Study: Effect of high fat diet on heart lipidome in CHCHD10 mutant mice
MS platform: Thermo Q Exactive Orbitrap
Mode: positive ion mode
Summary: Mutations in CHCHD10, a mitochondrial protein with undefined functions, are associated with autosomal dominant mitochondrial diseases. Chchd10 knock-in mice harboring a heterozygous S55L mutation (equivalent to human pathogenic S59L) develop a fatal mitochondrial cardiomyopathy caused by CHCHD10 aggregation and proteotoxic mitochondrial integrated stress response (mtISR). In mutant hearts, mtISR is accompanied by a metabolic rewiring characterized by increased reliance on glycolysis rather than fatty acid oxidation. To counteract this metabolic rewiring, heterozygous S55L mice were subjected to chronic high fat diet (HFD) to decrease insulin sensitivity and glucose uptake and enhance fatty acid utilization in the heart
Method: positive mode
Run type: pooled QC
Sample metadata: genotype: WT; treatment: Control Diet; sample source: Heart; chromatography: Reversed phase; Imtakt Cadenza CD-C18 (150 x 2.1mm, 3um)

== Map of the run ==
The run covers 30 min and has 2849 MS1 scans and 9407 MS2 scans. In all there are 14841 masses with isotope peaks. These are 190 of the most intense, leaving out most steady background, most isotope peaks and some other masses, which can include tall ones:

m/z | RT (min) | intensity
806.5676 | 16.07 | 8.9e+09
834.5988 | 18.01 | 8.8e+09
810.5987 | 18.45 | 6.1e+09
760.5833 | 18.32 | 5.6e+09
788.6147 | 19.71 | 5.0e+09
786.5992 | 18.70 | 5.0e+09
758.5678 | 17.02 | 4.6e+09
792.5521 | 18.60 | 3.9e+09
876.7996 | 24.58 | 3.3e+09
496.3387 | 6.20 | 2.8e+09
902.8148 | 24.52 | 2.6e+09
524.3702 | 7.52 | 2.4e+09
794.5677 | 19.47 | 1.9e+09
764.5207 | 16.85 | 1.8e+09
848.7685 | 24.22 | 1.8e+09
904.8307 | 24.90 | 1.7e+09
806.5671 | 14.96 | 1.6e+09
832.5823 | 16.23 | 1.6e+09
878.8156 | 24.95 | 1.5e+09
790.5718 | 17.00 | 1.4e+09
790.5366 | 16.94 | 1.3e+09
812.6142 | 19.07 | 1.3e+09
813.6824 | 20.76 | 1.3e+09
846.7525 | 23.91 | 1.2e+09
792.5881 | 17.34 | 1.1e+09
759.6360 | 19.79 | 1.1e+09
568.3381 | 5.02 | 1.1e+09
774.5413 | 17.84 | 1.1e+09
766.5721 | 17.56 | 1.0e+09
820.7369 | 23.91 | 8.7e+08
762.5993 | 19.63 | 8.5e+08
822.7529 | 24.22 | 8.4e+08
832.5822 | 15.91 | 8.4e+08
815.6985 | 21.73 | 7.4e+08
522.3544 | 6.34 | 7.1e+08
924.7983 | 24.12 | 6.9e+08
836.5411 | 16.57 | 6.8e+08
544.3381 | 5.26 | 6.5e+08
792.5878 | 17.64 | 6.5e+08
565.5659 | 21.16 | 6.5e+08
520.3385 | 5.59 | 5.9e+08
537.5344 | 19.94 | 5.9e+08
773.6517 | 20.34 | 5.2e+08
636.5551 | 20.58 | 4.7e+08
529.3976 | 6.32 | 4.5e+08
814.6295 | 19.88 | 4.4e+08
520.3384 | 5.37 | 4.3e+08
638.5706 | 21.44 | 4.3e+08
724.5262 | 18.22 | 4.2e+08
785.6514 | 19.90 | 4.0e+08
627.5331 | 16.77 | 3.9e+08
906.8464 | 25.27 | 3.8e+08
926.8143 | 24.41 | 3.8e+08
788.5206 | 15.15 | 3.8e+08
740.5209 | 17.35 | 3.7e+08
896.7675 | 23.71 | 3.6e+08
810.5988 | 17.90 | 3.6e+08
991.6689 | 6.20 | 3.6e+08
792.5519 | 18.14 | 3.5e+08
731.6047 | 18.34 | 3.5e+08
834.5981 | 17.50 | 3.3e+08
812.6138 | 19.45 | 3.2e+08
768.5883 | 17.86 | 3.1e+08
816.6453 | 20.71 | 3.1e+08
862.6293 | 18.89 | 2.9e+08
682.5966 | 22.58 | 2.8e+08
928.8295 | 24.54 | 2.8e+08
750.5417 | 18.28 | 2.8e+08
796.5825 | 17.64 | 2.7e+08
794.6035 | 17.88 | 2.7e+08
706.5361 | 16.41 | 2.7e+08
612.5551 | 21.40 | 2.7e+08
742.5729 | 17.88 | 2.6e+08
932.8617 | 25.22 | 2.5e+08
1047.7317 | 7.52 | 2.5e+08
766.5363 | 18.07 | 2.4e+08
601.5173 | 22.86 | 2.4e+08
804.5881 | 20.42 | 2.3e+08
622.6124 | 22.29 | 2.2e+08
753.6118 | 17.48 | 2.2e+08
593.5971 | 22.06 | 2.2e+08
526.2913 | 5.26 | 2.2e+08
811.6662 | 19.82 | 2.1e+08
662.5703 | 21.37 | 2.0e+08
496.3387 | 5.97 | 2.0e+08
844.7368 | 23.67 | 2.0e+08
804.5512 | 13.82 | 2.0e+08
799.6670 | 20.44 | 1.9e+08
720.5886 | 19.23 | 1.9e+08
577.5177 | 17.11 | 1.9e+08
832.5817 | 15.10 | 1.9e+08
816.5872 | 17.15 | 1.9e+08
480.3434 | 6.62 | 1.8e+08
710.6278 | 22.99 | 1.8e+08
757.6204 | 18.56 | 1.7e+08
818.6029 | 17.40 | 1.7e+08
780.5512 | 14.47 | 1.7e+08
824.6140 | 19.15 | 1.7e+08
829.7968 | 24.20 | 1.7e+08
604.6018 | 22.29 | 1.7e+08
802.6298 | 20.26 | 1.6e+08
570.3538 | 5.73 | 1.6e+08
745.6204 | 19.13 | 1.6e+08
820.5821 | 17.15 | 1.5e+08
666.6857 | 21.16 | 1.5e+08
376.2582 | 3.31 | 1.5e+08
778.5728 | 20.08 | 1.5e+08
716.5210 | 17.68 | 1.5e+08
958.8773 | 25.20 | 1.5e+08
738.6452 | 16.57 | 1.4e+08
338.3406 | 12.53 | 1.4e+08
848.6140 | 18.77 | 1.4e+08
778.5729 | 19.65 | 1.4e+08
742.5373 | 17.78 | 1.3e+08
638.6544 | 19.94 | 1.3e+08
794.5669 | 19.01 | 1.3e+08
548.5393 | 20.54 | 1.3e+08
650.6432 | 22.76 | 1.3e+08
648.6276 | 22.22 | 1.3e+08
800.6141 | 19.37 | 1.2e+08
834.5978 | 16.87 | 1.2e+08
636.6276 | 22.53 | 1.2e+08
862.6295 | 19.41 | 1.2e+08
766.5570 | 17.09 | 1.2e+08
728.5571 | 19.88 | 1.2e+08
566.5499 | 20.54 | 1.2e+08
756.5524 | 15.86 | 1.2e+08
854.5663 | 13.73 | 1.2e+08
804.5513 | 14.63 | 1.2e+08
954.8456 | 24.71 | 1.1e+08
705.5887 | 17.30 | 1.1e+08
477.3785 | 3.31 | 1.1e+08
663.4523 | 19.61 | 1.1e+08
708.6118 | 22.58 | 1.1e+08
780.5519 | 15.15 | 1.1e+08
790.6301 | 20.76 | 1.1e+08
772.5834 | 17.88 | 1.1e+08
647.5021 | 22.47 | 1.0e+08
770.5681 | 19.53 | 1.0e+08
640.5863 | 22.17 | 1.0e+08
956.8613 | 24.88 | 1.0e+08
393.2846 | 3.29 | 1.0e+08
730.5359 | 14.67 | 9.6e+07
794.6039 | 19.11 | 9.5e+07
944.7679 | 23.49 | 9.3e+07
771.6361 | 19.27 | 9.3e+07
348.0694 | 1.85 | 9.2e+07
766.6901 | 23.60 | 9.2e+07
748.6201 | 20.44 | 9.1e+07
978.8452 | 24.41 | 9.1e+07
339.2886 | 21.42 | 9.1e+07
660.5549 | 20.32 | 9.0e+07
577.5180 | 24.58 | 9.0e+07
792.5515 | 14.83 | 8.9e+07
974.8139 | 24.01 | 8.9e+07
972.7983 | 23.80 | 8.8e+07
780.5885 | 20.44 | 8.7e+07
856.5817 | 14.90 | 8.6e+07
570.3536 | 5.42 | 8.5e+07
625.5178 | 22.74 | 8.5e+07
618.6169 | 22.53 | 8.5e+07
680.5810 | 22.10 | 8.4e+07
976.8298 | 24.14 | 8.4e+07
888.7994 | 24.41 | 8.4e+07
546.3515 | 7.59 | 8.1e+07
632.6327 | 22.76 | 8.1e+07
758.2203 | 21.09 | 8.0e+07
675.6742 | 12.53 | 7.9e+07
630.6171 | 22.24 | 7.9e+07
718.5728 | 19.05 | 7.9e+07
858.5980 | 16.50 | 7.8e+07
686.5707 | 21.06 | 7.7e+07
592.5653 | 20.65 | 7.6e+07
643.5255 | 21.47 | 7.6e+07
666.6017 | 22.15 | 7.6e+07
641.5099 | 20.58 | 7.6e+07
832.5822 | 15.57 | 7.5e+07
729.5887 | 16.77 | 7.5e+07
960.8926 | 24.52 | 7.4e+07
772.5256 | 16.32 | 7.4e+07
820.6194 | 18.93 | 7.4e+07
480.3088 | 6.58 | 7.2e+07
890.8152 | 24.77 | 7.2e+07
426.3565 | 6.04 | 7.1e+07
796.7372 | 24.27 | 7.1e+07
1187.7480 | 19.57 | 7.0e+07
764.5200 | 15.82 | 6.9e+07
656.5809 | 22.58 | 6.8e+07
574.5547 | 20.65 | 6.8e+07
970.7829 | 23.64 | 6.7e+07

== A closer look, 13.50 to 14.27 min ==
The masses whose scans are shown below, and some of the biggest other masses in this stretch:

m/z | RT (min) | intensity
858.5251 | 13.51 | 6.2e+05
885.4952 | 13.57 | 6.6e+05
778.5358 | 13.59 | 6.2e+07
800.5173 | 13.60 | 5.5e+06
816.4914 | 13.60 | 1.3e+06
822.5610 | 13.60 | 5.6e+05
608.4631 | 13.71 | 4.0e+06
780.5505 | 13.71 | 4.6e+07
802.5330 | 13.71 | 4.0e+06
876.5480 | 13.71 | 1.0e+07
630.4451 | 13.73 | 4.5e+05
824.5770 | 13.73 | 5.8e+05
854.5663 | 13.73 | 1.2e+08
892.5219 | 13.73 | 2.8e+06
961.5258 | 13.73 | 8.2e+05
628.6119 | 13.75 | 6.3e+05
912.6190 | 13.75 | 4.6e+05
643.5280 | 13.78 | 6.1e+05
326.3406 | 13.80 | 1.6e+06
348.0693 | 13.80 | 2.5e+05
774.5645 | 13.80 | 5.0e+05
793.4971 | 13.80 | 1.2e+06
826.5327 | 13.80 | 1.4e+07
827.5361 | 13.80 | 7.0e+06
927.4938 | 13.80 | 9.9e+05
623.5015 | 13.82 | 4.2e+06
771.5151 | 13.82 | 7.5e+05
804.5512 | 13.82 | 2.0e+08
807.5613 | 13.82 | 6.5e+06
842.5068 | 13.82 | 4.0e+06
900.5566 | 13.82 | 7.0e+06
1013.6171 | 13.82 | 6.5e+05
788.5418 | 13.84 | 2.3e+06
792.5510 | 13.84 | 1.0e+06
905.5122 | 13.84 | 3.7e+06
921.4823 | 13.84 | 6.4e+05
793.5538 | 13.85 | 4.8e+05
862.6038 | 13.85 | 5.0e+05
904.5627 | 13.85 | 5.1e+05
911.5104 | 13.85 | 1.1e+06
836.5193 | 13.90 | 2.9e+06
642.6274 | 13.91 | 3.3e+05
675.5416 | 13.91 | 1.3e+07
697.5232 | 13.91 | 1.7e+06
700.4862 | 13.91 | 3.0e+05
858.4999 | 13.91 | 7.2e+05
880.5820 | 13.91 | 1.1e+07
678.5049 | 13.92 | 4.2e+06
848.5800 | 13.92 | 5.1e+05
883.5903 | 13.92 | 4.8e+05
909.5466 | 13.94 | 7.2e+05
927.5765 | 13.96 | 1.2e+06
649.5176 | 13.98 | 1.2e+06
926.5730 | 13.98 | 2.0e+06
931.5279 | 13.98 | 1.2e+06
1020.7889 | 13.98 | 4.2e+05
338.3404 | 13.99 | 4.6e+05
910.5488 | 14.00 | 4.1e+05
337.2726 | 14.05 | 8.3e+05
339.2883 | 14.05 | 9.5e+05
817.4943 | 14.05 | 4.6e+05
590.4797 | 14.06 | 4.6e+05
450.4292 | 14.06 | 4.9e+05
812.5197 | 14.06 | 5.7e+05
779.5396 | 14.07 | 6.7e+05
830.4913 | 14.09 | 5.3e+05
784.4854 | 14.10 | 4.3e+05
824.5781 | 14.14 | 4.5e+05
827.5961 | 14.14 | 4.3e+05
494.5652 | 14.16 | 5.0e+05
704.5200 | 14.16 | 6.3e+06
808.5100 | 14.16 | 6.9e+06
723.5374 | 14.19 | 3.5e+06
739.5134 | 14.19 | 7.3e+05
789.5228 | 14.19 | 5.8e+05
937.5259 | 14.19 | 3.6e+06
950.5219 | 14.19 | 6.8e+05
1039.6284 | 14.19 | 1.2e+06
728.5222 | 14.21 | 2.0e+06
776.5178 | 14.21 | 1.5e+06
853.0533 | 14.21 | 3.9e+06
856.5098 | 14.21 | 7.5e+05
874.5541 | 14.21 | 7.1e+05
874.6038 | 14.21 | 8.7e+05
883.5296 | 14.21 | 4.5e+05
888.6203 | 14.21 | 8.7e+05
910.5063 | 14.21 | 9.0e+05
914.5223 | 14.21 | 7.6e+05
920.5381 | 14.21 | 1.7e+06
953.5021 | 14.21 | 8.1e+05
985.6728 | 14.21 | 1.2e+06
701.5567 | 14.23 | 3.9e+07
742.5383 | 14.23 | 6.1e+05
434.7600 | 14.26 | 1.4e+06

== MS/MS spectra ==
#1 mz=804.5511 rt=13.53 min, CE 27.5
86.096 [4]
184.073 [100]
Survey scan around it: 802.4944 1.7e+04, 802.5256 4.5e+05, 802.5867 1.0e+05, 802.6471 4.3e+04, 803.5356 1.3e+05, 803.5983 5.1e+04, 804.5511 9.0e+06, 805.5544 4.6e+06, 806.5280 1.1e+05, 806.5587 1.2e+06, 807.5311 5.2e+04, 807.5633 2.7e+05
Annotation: Lipid PC 38:7 (C46H78NO8P, [M+H]+); chains and positions are not fixed. Estimated probability 1.00.

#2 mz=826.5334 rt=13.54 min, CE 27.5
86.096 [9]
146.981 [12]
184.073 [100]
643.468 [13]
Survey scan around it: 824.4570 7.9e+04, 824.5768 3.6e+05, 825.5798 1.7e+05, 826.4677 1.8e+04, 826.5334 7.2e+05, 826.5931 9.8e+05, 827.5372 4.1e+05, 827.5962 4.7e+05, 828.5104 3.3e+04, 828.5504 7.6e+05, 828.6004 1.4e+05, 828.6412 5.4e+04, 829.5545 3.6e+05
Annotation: Comes out with scan 1, and together they fit one molecule, C46H78NO8P, as [M+H]+ there and [M+Na]+ here. So this ion is probably C46H78NNaO8P+.
Peak assignments:
  m/z 86.096 C5H12N+
  m/z 146.981 C2H5NaO4P+

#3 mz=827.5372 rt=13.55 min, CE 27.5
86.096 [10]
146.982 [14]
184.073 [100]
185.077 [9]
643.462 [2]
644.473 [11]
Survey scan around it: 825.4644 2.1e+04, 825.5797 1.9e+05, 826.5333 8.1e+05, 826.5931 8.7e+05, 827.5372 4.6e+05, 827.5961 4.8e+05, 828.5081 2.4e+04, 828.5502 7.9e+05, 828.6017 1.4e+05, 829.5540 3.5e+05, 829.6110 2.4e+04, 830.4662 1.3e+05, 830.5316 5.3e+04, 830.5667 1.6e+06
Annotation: Best ion formula, uncertain: C46H78NNaO8P+. The selected precursor is its M+1 isotope peak. Estimated probability 0.76. The spectrum may be mixed.

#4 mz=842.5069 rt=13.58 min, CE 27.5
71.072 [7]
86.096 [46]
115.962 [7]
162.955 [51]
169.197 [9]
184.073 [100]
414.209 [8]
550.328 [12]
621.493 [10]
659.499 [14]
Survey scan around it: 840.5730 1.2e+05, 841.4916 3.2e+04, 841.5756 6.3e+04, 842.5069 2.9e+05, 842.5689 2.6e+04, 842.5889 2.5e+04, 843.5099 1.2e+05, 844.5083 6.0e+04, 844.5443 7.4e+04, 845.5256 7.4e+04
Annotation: Comes out with scan 1, and the two masses fit one molecule, C46H78NO8P, as [M+H]+ there and [M+K]+ here. Probably PC 38:7, C46H78NO8P, as [M+K]+. Another ion of the same compound would help confirm this. Estimated probability 0.86.
Peak assignments:
  m/z 86.096 C5H12N+
  m/z 162.955 C2H5KO4P+

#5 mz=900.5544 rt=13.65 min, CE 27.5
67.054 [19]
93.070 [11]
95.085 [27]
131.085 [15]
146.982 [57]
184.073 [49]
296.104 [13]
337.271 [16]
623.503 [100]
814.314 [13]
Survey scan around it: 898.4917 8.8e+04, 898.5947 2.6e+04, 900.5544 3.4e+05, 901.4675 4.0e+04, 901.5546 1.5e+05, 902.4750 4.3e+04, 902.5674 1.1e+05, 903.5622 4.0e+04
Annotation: Best ion formula, uncertain: C47H83NO13P+. Another ion of the same compound would help confirm this. Estimated probability 0.59.
Peak assignments:
  m/z 67.054 C5H7+
  m/z 93.070 C7H9+
  m/z 95.085 C7H11+
  m/z 131.085 C10H11+
  m/z 296.104 C14H19NO4P+
  m/z 623.503 C41H67O4+

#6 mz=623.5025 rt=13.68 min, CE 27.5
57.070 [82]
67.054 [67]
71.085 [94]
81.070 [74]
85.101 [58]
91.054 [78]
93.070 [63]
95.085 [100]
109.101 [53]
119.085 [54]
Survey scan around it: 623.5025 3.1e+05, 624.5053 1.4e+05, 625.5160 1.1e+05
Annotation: Elutes with scan 5, which has this ion among its fragments, so it may be a piece broken off in the ion source. Going by this scan only: Best ion formula, uncertain: C41H67O4+.
Peak assignments:
  m/z 57.070 C4H9+
  m/z 67.054 C5H7+
  m/z 71.085 C5H11+
  m/z 81.070 C6H9+
  m/z 85.101 C6H13+
  m/z 91.054 C7H7+
  m/z 93.070 C7H9+
  m/z 95.085 C7H11+
  m/z 109.101 C8H13+
  m/z 119.085 C9H11+

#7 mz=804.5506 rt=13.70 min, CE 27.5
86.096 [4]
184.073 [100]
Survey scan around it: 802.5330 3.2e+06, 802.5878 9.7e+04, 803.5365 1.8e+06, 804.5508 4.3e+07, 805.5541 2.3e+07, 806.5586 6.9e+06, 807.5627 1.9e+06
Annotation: Lipid PC 38:7 (C46H78NO8P, [M+H]+); chains and positions are not fixed. Estimated probability 1.00.
Peak assignments:
  m/z 86.096 C5H12N+

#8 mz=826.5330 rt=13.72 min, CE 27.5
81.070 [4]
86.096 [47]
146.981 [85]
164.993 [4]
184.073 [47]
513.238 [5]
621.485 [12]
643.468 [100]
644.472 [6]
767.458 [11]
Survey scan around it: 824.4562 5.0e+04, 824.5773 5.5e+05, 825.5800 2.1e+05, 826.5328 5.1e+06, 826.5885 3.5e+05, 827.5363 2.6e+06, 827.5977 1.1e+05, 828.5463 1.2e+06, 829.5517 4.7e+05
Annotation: Comes out with scan 1, and together they fit one molecule, C46H78NO8P, as [M+H]+ there and [M+Na]+ here. So this ion is probably C46H78NNaO8P+.
Peak assignments:
  m/z 81.070 C6H9+
  m/z 86.096 C5H12N+
  m/z 146.981 C2H5NaO4P+
  m/z 164.993 C2H7NaO5P+
  m/z 513.238 C27H39NaO6P+

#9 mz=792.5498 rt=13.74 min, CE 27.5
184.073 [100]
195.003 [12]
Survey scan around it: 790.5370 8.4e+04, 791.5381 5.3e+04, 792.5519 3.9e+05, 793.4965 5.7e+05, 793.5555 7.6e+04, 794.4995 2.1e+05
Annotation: Best ion formula, uncertain: C45H79NO8P+. Estimated probability 0.59.

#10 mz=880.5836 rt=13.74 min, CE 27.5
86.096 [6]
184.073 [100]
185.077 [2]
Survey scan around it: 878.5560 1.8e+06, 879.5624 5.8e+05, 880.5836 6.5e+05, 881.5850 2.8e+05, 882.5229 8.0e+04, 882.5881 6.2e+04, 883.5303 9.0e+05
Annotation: Best ion formula, uncertain: C52H83NO8P+. Estimated probability 0.89.
Peak assignments:
  m/z 86.096 C5H12N+

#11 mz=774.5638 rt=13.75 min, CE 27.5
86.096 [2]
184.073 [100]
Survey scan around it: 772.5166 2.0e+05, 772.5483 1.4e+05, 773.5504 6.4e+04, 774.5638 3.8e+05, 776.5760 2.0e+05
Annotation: Ion C42H81NO9P+, likely [M+H]+ of C42H80NO9P; structure open. Estimated probability 0.85. Class: Glycerophospholipids.

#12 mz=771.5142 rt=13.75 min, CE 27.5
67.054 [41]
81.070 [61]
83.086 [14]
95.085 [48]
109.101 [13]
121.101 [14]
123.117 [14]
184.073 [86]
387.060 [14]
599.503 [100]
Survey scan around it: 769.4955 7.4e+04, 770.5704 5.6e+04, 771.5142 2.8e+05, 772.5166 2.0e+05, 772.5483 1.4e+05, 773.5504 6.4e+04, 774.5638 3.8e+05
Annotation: Low-mass fragments fit 123.117 C9H15+, 121.101 C9H13+, 109.101 C8H13+, 95.085 C7H11+, 83.086 C6H11+, 81.070 C6H9+, 67.054 C5H7+. No formula scored well. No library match.

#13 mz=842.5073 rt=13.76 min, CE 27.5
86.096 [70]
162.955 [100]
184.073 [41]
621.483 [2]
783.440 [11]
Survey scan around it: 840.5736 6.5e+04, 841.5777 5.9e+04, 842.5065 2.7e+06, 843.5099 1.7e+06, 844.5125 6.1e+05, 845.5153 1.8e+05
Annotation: This mass peaks at the same time as that of scan 1, and together they fit one molecule, C46H78NO8P, as [M+H]+ there and [M+K]+ here. Probably PC 38:7, C46H78NO8P, as [M+K]+. Another ion of the same compound would help confirm this. Estimated probability 0.83.
Peak assignments:
  m/z 86.096 C5H12N+
  m/z 162.955 C2H5KO4P+

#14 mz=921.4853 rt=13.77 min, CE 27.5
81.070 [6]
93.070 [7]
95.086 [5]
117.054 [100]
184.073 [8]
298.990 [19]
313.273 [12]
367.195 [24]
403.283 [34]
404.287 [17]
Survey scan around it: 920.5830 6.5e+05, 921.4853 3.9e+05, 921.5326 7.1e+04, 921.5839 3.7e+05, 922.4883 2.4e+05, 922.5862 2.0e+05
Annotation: Appears at about the same time as scan 5, and together they fit one molecule, C47H79O13P, as [M+NH4]+ there and [M+K]+ here. A weak lead: PI 38:6, C47H79O13P, [M+K]+. Another ion of the same compound would help confirm this. Estimated probability 0.66. The spectrum may be mixed.
Peak assignments:
  m/z 81.070 C6H9+
  m/z 93.070 C7H9+
  m/z 95.086 C7H11+
  m/z 117.054 C5H9O3+
  m/z 313.273 C19H37O3+
  m/z 403.283 C25H39O4+

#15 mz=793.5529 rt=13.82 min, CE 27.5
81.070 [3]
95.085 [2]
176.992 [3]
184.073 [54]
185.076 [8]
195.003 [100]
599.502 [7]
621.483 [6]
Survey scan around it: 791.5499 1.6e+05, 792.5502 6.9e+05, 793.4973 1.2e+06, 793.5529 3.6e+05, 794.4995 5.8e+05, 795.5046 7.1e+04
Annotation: Best ion formula, uncertain: C45H79NO8P+. The selected precursor is its M+1 isotope peak. The spectrum may be mixed.

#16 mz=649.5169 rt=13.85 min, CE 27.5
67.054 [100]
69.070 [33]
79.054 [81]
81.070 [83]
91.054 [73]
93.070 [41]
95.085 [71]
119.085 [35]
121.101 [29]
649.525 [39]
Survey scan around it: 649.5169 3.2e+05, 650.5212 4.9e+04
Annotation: Ion C43H69O4+, likely [M+H-H2O]+ of C43H70O5; structure open. Estimated probability 0.85.
Peak assignments:
  m/z 67.054 C5H7+
  m/z 69.070 C5H9+
  m/z 79.054 C6H7+
  m/z 81.070 C6H9+
  m/z 91.054 C7H7+
  m/z 93.070 C7H9+
  m/z 95.085 C7H11+
  m/z 119.085 C9H11+
  m/z 121.101 C9H13+
  m/z 649.525 precursor

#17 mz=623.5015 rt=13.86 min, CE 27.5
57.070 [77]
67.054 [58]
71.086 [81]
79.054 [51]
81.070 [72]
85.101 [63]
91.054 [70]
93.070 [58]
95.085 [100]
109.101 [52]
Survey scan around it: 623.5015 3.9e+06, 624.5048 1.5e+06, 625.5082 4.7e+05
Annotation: This mass peaks at the same time as that of scan 5, whose fragments include this mass, so it may be a piece formed before the scan. From this scan alone: Best ion formula, uncertain: C41H67O4+.
Peak assignments:
  m/z 57.070 C4H9+
  m/z 67.054 C5H7+
  m/z 71.086 C5H11+
  m/z 79.054 C6H7+
  m/z 81.070 C6H9+
  m/z 85.101 C6H13+
  m/z 91.054 C7H7+
  m/z 93.070 C7H9+
  m/z 95.085 C7H11+
  m/z 109.101 C8H13+

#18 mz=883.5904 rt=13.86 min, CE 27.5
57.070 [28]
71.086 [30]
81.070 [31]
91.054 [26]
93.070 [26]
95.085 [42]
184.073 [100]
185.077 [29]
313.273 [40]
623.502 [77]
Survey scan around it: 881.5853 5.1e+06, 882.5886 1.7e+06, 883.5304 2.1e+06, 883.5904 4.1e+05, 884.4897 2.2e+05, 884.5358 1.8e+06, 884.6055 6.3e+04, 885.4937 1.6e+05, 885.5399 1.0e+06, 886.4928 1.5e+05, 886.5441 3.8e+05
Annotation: Low-mass fragments fit 95.085 C7H11+, 93.070 C7H9+, 91.054 C7H7+, 81.070 C6H9+, 71.086 C5H11+, 57.070 C4H9+. No formula scored well. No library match. The spectrum may be mixed.

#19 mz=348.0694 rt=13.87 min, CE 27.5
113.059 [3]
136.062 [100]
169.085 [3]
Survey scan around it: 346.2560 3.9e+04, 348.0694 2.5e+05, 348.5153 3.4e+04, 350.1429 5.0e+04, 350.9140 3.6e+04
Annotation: [M+H]+ of C10H14N5O7P; a weak lead is adenosine 5'-monophosphate, Nc1ncnc2c1ncn2C1OC(COP(=O)(O)O)C(O)C1O or something close to it. Estimated probability 0.66.
Candidates for C10H14N5O7P [M+H]+, with the chance of each:
  adenosine 5'-monophosphate, Nc1ncnc2c1ncn2C1OC(COP(=O)(O)O)C(O)C1O, p=0.49
  2'-Adenylic acid, Nc1ncnc2c1ncn2C1OC(CO)C(O)C1OP(=O)(O)O, p=0.08
  3'-AMP, Nc1ncnc2c1ncn2C1OC(CO)C(OP(=O)(O)O)C1O, p=0.06
  other, p=0.37
Peak assignments:
  m/z 136.062 C5H6N5+

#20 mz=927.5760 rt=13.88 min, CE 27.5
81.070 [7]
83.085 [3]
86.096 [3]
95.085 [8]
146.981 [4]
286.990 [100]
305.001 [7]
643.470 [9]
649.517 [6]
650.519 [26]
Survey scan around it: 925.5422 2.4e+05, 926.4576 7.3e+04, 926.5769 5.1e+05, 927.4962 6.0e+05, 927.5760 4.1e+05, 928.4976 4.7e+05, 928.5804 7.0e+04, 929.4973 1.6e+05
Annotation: Ion formula C49H85NO13P+; adduct and structure open. Estimated probability 0.96. Class: Glycerophospholipids. The selected precursor is its M+1 isotope peak. The spectrum may be mixed.

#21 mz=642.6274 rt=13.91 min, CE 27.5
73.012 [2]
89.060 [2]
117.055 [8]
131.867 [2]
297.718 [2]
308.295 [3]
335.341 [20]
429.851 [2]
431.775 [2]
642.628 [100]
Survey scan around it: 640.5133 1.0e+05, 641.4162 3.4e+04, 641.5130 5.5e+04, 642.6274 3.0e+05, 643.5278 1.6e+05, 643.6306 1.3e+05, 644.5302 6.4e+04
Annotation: Best ion formula, uncertain: C42H80N3O+. Estimated probability 0.59.
Candidates for C42H80N3O [M]+, with the chance of each:
  CCCCCCCCC=CCCCCCCCC(=O)NCC[N+]1(CC)CCN=C1CCCCCCCC=CCCCCCCCC, p=0.11
  other, p=0.89
Peak assignments:
  m/z 308.295 C20H38NO+
  m/z 335.341 C22H43N2+
  m/z 642.628 precursor

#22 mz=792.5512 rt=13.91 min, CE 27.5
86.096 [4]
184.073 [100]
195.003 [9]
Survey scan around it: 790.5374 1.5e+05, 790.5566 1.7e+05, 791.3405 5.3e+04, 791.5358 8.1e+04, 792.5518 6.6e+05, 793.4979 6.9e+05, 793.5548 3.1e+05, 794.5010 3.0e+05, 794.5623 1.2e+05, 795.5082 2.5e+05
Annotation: Best ion formula, uncertain: C45H79NO8P+.

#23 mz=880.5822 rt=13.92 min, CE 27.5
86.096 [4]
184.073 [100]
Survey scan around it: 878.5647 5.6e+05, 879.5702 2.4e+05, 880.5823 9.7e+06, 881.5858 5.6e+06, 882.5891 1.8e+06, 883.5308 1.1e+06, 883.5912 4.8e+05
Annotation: Best ion formula, uncertain: C52H83NO8P+. Estimated probability 0.74.
Peak assignments:
  m/z 86.096 C5H12N+

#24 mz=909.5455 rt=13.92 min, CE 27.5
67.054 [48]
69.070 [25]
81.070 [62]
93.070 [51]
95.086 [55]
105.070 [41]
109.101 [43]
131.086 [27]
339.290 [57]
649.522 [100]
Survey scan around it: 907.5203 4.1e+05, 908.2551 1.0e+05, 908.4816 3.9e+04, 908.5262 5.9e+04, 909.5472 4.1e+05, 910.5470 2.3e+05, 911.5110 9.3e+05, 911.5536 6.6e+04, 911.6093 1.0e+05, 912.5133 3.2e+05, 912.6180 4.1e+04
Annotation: Low-mass fragments fit 131.086 C10H11+, 109.101 C8H13+, 105.070 C8H9+, 95.086 C7H11+, 93.070 C7H9+, 81.070 C6H9+, 69.070 C5H9+, 67.054 C5H7+. No formula scored well. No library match.

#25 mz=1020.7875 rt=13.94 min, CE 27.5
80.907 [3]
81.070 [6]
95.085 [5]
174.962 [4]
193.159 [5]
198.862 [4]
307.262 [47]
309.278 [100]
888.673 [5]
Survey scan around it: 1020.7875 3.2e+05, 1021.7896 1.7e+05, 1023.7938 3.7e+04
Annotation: Low-mass fragments fit 95.085 C7H11+, 81.070 C6H9+. No formula scored well. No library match.

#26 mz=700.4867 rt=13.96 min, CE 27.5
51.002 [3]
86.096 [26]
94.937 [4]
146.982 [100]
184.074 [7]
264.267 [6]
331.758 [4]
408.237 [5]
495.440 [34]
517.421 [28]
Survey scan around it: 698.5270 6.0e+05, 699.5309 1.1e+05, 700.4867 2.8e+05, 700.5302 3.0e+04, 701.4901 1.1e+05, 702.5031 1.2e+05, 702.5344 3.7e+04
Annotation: Level 3: C36H72NO8P | [M+Na]+ | PC 28:0 or isomer. Belongs to phosphatidylcholine.
Peak assignments:
  m/z 86.096 C5H12N+
  m/z 146.982 C2H5NaO4P+
  m/z 495.440 C31H59O4+
  m/z 517.421 C31H58NaO4+ (loss of C5H14NO4P)

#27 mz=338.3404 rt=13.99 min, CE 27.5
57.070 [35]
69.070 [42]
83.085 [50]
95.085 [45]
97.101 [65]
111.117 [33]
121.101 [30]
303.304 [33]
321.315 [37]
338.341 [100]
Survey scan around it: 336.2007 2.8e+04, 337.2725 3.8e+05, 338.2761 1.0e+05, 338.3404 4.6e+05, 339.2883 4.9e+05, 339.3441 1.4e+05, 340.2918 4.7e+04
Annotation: Ion C22H44NO+, likely [M+H]+ of C22H43NO; structure open. Estimated probability 0.95.
Peak assignments:
  m/z 57.070 C4H9+
  m/z 69.070 C5H9+
  m/z 83.085 C6H11+
  m/z 95.085 C7H11+
  m/z 97.101 C7H13+
  m/z 111.117 C8H15+
  m/z 121.101 C9H13+
  m/z 303.304 C22H39+ (loss of H2O + NH3)
  m/z 321.315 C22H41O+ (loss of NH3)
  m/z 338.341 precursor

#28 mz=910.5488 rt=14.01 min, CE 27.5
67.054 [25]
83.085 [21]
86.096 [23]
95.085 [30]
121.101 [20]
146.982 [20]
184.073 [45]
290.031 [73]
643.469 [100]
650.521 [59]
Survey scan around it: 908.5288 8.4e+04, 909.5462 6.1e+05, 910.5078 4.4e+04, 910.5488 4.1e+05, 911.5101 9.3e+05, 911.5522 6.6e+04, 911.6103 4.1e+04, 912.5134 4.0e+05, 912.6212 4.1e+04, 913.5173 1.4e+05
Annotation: Low-mass fragments fit 121.101 C9H13+, 95.085 C7H11+, 86.096 C5H12N+, 83.085 C6H11+, 67.054 C5H7+. No formula scored well. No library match.

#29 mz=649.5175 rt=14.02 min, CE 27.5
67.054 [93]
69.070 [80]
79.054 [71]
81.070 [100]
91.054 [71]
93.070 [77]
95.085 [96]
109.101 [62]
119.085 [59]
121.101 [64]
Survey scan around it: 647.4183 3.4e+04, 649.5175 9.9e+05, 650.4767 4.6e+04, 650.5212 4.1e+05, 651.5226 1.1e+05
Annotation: Ion C43H69O4+, likely [M+H-H2O]+ of C43H70O5; structure open. Estimated probability 0.88. Class: Glycerolipids.
Peak assignments:
  m/z 67.054 C5H7+
  m/z 69.070 C5H9+
  m/z 79.054 C6H7+
  m/z 81.070 C6H9+
  m/z 91.054 C7H7+
  m/z 93.070 C7H9+
  m/z 95.085 C7H11+
  m/z 109.101 C8H13+
  m/z 119.085 C9H11+
  m/z 121.101 C9H13+

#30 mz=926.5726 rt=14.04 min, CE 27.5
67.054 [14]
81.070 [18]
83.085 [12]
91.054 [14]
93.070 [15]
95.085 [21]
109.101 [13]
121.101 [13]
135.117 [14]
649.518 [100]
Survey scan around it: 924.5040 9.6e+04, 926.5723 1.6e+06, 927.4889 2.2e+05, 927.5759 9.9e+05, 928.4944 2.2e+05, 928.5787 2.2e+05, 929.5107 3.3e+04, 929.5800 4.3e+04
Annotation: Lipid: PI 40:7 (C49H81O13P, [M+NH4]+). Sum composition; the individual chains are not resolved.
Peak assignments:
  m/z 67.054 C5H7+
  m/z 81.070 C6H9+
  m/z 83.085 C6H11+
  m/z 91.054 C7H7+
  m/z 93.070 C7H9+
  m/z 95.085 C7H11+
  m/z 109.101 C8H13+
  m/z 121.101 C9H13+
  m/z 135.117 C10H15+

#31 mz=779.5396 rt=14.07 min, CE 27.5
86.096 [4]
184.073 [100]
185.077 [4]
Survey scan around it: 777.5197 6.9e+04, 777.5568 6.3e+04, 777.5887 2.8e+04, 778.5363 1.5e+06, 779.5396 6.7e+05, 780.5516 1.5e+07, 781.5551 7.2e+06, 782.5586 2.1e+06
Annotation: Probably PC 36:6, C44H76NO8P, as [M+H]+. The selected precursor is its M+1 isotope peak. Estimated probability 0.80.

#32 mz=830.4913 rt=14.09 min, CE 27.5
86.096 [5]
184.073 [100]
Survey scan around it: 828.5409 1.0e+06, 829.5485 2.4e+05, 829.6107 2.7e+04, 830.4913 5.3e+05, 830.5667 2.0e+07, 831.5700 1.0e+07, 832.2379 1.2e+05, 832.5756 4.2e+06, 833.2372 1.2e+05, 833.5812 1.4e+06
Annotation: Best ion formula, uncertain: C44H74NNaO10P+. Another ion of the same compound would help confirm this. Estimated probability 0.76. The spectrum may be mixed.
Peak assignments:
  m/z 86.096 C5H12N+

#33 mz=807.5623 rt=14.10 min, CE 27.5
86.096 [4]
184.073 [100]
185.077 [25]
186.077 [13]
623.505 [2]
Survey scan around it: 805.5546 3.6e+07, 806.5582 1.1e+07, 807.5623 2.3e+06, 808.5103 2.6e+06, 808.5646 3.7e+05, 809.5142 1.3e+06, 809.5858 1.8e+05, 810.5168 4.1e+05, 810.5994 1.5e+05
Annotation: Best ion formula, uncertain: C45H80N2O8P+. Another ion of the same compound would help confirm this. Estimated probability 0.70.
Peak assignments:
  m/z 86.096 C5H12N+

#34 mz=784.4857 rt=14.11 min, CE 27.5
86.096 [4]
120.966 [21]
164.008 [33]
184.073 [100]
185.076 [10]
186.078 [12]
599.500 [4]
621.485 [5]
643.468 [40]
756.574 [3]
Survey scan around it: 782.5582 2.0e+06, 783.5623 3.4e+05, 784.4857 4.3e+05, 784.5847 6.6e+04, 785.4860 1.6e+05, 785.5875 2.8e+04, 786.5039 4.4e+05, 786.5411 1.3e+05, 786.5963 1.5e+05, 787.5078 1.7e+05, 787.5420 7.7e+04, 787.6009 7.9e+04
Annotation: Best ion formula, uncertain: C43H72NNaO8P+. Estimated probability 0.68. Class: Glycerophospholipids.
Peak assignments:
  m/z 86.096 C5H12N+
  m/z 164.008 C2H8NNaO4P+
  m/z 643.468 C41H64NaO4+ (loss of C2H8NO4P)

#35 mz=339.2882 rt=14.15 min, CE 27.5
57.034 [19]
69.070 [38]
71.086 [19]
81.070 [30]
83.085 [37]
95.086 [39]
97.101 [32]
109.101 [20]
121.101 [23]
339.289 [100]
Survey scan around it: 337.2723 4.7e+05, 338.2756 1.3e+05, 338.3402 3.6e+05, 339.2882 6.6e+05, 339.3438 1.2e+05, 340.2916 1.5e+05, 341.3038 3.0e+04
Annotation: Ion formula C21H39O3+; adduct and structure open. Estimated probability 1.00.
Peak assignments:
  m/z 57.034 C3H5O+
  m/z 69.070 C5H9+
  m/z 71.086 C5H11+
  m/z 81.070 C6H9+
  m/z 83.085 C6H11+
  m/z 95.086 C7H11+
  m/z 97.101 C7H13+
  m/z 109.101 C8H13+
  m/z 121.101 C9H13+
  m/z 339.289 precursor

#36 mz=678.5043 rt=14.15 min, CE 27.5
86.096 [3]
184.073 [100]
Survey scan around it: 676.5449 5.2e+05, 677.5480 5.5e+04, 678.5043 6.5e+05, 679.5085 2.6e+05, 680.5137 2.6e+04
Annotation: Appears at about the same time as scan 26, and the two masses fit one molecule, C36H72NO8P, as [M+Na]+ there and [M+H]+ here. That would make the ion C36H73NO8P+.

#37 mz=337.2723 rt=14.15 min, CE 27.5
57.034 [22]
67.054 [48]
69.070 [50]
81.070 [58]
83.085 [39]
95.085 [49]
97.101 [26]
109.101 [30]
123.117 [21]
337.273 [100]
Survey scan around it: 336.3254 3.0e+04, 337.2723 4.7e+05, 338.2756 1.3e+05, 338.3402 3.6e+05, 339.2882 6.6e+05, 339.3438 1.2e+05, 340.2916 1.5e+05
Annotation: Ion formula C21H37O3+; adduct and structure open. Estimated probability 1.00.
Peak assignments:
  m/z 57.034 C3H5O+
  m/z 67.054 C5H7+
  m/z 69.070 C5H9+
  m/z 81.070 C6H9+
  m/z 83.085 C6H11+
  m/z 95.085 C7H11+
  m/z 97.101 C7H13+
  m/z 109.101 C8H13+
  m/z 123.117 C9H15+
  m/z 337.273 precursor

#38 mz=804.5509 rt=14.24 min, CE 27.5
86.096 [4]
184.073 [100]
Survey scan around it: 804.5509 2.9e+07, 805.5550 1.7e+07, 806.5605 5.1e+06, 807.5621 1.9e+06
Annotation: Ion C46H79NO8P+, likely [M+H]+ of C46H78NO8P; structure open. Estimated probability 0.98.

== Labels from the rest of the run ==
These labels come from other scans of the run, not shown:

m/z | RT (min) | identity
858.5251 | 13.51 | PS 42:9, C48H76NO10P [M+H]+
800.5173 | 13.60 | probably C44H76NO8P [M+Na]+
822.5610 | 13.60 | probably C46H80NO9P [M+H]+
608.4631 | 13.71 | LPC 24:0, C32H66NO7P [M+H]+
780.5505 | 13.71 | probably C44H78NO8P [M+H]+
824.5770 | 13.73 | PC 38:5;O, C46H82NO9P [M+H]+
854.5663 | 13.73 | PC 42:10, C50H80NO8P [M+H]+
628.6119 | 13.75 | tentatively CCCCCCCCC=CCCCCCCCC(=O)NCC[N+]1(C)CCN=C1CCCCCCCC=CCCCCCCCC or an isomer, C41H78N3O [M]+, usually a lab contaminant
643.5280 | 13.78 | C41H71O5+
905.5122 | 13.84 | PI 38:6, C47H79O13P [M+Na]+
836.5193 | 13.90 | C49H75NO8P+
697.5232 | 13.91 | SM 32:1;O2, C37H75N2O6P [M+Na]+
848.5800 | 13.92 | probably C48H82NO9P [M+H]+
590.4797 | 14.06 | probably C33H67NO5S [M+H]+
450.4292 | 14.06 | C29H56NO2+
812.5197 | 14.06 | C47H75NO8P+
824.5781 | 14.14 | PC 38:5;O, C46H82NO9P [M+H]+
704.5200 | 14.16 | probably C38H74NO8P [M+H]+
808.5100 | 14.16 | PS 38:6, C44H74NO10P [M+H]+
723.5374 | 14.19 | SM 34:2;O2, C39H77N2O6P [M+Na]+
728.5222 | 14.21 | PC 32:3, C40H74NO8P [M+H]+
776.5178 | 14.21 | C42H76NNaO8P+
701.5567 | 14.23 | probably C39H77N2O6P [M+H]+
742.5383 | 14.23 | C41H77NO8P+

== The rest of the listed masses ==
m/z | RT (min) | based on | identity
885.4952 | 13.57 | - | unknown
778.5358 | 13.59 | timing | probably [M+H]+ of the molecule that gives 800.5173 (C44H76NO8P)
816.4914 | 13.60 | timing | probably [M+K]+ of the molecule that gives 800.5173 (C44H76NO8P)
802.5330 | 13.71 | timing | probably [M+Na]+ of the molecule that gives 780.5505 (C44H78NO8P)
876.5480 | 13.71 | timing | probably [M+Na]+ of the molecule that gives 854.5663 (PC 42:10)
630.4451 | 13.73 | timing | probably [M+Na]+ of the molecule that gives 608.4631 (LPC 24:0)
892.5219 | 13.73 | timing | probably [M+K]+ of the molecule that gives 854.5663 (PC 42:10)
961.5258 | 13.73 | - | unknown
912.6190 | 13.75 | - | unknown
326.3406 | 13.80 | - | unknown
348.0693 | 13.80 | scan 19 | tentatively adenosine 5'-monophosphate or an isomer, C10H14N5O7P [M+H]+
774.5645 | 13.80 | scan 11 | probably C42H80NO9P [M+H]+
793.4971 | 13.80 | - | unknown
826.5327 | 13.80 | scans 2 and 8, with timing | probably [M+Na]+ of the molecule that gives 804.5512 (PC 38:7)
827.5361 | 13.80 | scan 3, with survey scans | probably an isotope peak of 826.5327
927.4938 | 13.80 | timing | probably [M+2Na-H]+ of the molecule that gives 905.5122 (PI 38:6)
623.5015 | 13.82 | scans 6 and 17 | tentatively C41H67O4+
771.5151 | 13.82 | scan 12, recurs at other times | unknown (perhaps background, or a peak's tail)
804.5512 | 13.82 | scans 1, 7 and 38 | PC 38:7, C46H78NO8P [M+H]+
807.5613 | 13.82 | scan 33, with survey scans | probably an isotope peak of 804.5512, and not the ion that its scan alone suggests
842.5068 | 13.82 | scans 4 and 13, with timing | probably [M+K]+ of the molecule that gives 804.5512 (PC 38:7)
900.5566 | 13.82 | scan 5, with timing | probably [M+NH4]+ of the molecule that gives 905.5122 (PI 38:6)
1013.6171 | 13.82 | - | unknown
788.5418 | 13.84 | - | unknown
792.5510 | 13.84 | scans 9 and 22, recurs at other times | tentatively C45H79NO8P+ (perhaps background, or a peak's tail)
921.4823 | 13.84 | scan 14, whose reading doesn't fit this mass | unknown
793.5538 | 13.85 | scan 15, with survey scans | probably an isotope peak of 792.5510
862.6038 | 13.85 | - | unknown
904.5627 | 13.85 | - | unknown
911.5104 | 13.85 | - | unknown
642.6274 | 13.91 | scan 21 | tentatively C42H80N3O+
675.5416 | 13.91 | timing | probably [M+H]+ of the molecule that gives 697.5232 (SM 32:1;O2)
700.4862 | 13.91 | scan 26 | tentatively PC 28:0 or an isomer, C36H72NO8P [M+Na]+
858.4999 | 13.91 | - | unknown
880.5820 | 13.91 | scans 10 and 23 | tentatively C52H83NO8P+
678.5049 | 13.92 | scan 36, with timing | probably [M+H]+ of the molecule that gives 700.4862 (tentatively PC 28:0 or an isomer)
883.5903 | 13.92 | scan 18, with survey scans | probably an isotope peak of 880.5820
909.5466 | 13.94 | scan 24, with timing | probably [M+H]+ of the molecule that gives 926.5730 (PI 40:7)
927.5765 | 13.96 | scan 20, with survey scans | probably an isotope peak of 926.5730
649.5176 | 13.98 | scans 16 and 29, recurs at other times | probably C43H70O5 [M+H-H2O]+ (perhaps background, or a peak's tail)
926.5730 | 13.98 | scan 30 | PI 40:7, C49H81O13P [M+NH4]+
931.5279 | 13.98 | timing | probably [M+Na]+ of the molecule that gives 926.5730 (PI 40:7)
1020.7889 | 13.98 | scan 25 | unknown
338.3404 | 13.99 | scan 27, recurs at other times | probably C22H43NO [M+H]+ (perhaps background, or a peak's tail)
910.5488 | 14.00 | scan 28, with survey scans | probably an isotope peak of 909.5466
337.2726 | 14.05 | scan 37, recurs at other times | C21H37O3+ (perhaps background, or a peak's tail)
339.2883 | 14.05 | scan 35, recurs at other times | C21H39O3+ (perhaps background, or a peak's tail)
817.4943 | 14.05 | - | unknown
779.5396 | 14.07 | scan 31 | perhaps an isotope peak of C44H77NO8P+
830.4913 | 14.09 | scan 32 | tentatively C44H74NNaO10P+ (the spectrum may be mixed)
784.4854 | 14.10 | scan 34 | tentatively C43H72NNaO8P+
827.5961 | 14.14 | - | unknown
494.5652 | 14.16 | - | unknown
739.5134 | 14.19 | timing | probably [M+K]+ of the molecule that gives 723.5374 (SM 34:2;O2)
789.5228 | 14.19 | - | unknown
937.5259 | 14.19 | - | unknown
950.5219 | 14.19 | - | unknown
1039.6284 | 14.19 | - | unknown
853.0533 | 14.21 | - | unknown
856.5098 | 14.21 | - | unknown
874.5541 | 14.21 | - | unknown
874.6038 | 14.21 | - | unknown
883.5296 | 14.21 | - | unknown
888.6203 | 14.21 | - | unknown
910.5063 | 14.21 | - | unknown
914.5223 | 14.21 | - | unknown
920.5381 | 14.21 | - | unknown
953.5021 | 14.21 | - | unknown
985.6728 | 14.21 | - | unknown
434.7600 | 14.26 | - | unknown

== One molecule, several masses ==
- At 13.60 min, 3 masses probably come from one molecule, C44H76NO8P: 800.5173 [M+Na]+, 778.5358 [M+H]+ and 816.4914 [M+K]+.
- At 13.71 min, 2 masses probably come from one molecule, LPC 24:0 (C32H66NO7P): 608.4631 [M+H]+ and 630.4451 [M+Na]+.
- At 13.71 min, 2 masses probably come from one molecule, C44H78NO8P: 780.5505 [M+H]+ and 802.5330 [M+Na]+.
- At 13.73 min, 3 masses probably come from one molecule, PC 42:10 (C50H80NO8P): 854.5663 [M+H]+, 876.5480 [M+Na]+ and 892.5219 [M+K]+.
- At 13.82 min, 3 masses probably come from one molecule, PC 38:7 (C46H78NO8P): 804.5512 [M+H]+, 826.5327 [M+Na]+ and 842.5068 [M+K]+.
- At 13.84 min, 3 masses probably come from one molecule, PI 38:6 (C47H79O13P): 905.5122 [M+Na]+, 900.5566 [M+NH4]+ and 927.4938 [M+2Na-H]+.
- At 13.91 min, 2 masses probably come from one molecule, SM 32:1;O2 (C37H75N2O6P): 697.5232 [M+Na]+ and 675.5416 [M+H]+.
- At 13.91 min, 2 masses probably come from one molecule, tentatively PC 28:0 or an isomer (C36H72NO8P): 700.4862 [M+Na]+ and 678.5049 [M+H]+.
- At 13.98 min, 3 masses probably come from one molecule, PI 40:7 (C49H81O13P): 926.5730 [M+NH4]+, 909.5466 [M+H]+ and 931.5279 [M+Na]+.
- At 14.19 min, 2 masses probably come from one molecule, SM 34:2;O2 (C39H77N2O6P): 723.5374 [M+Na]+ and 739.5134 [M+K]+.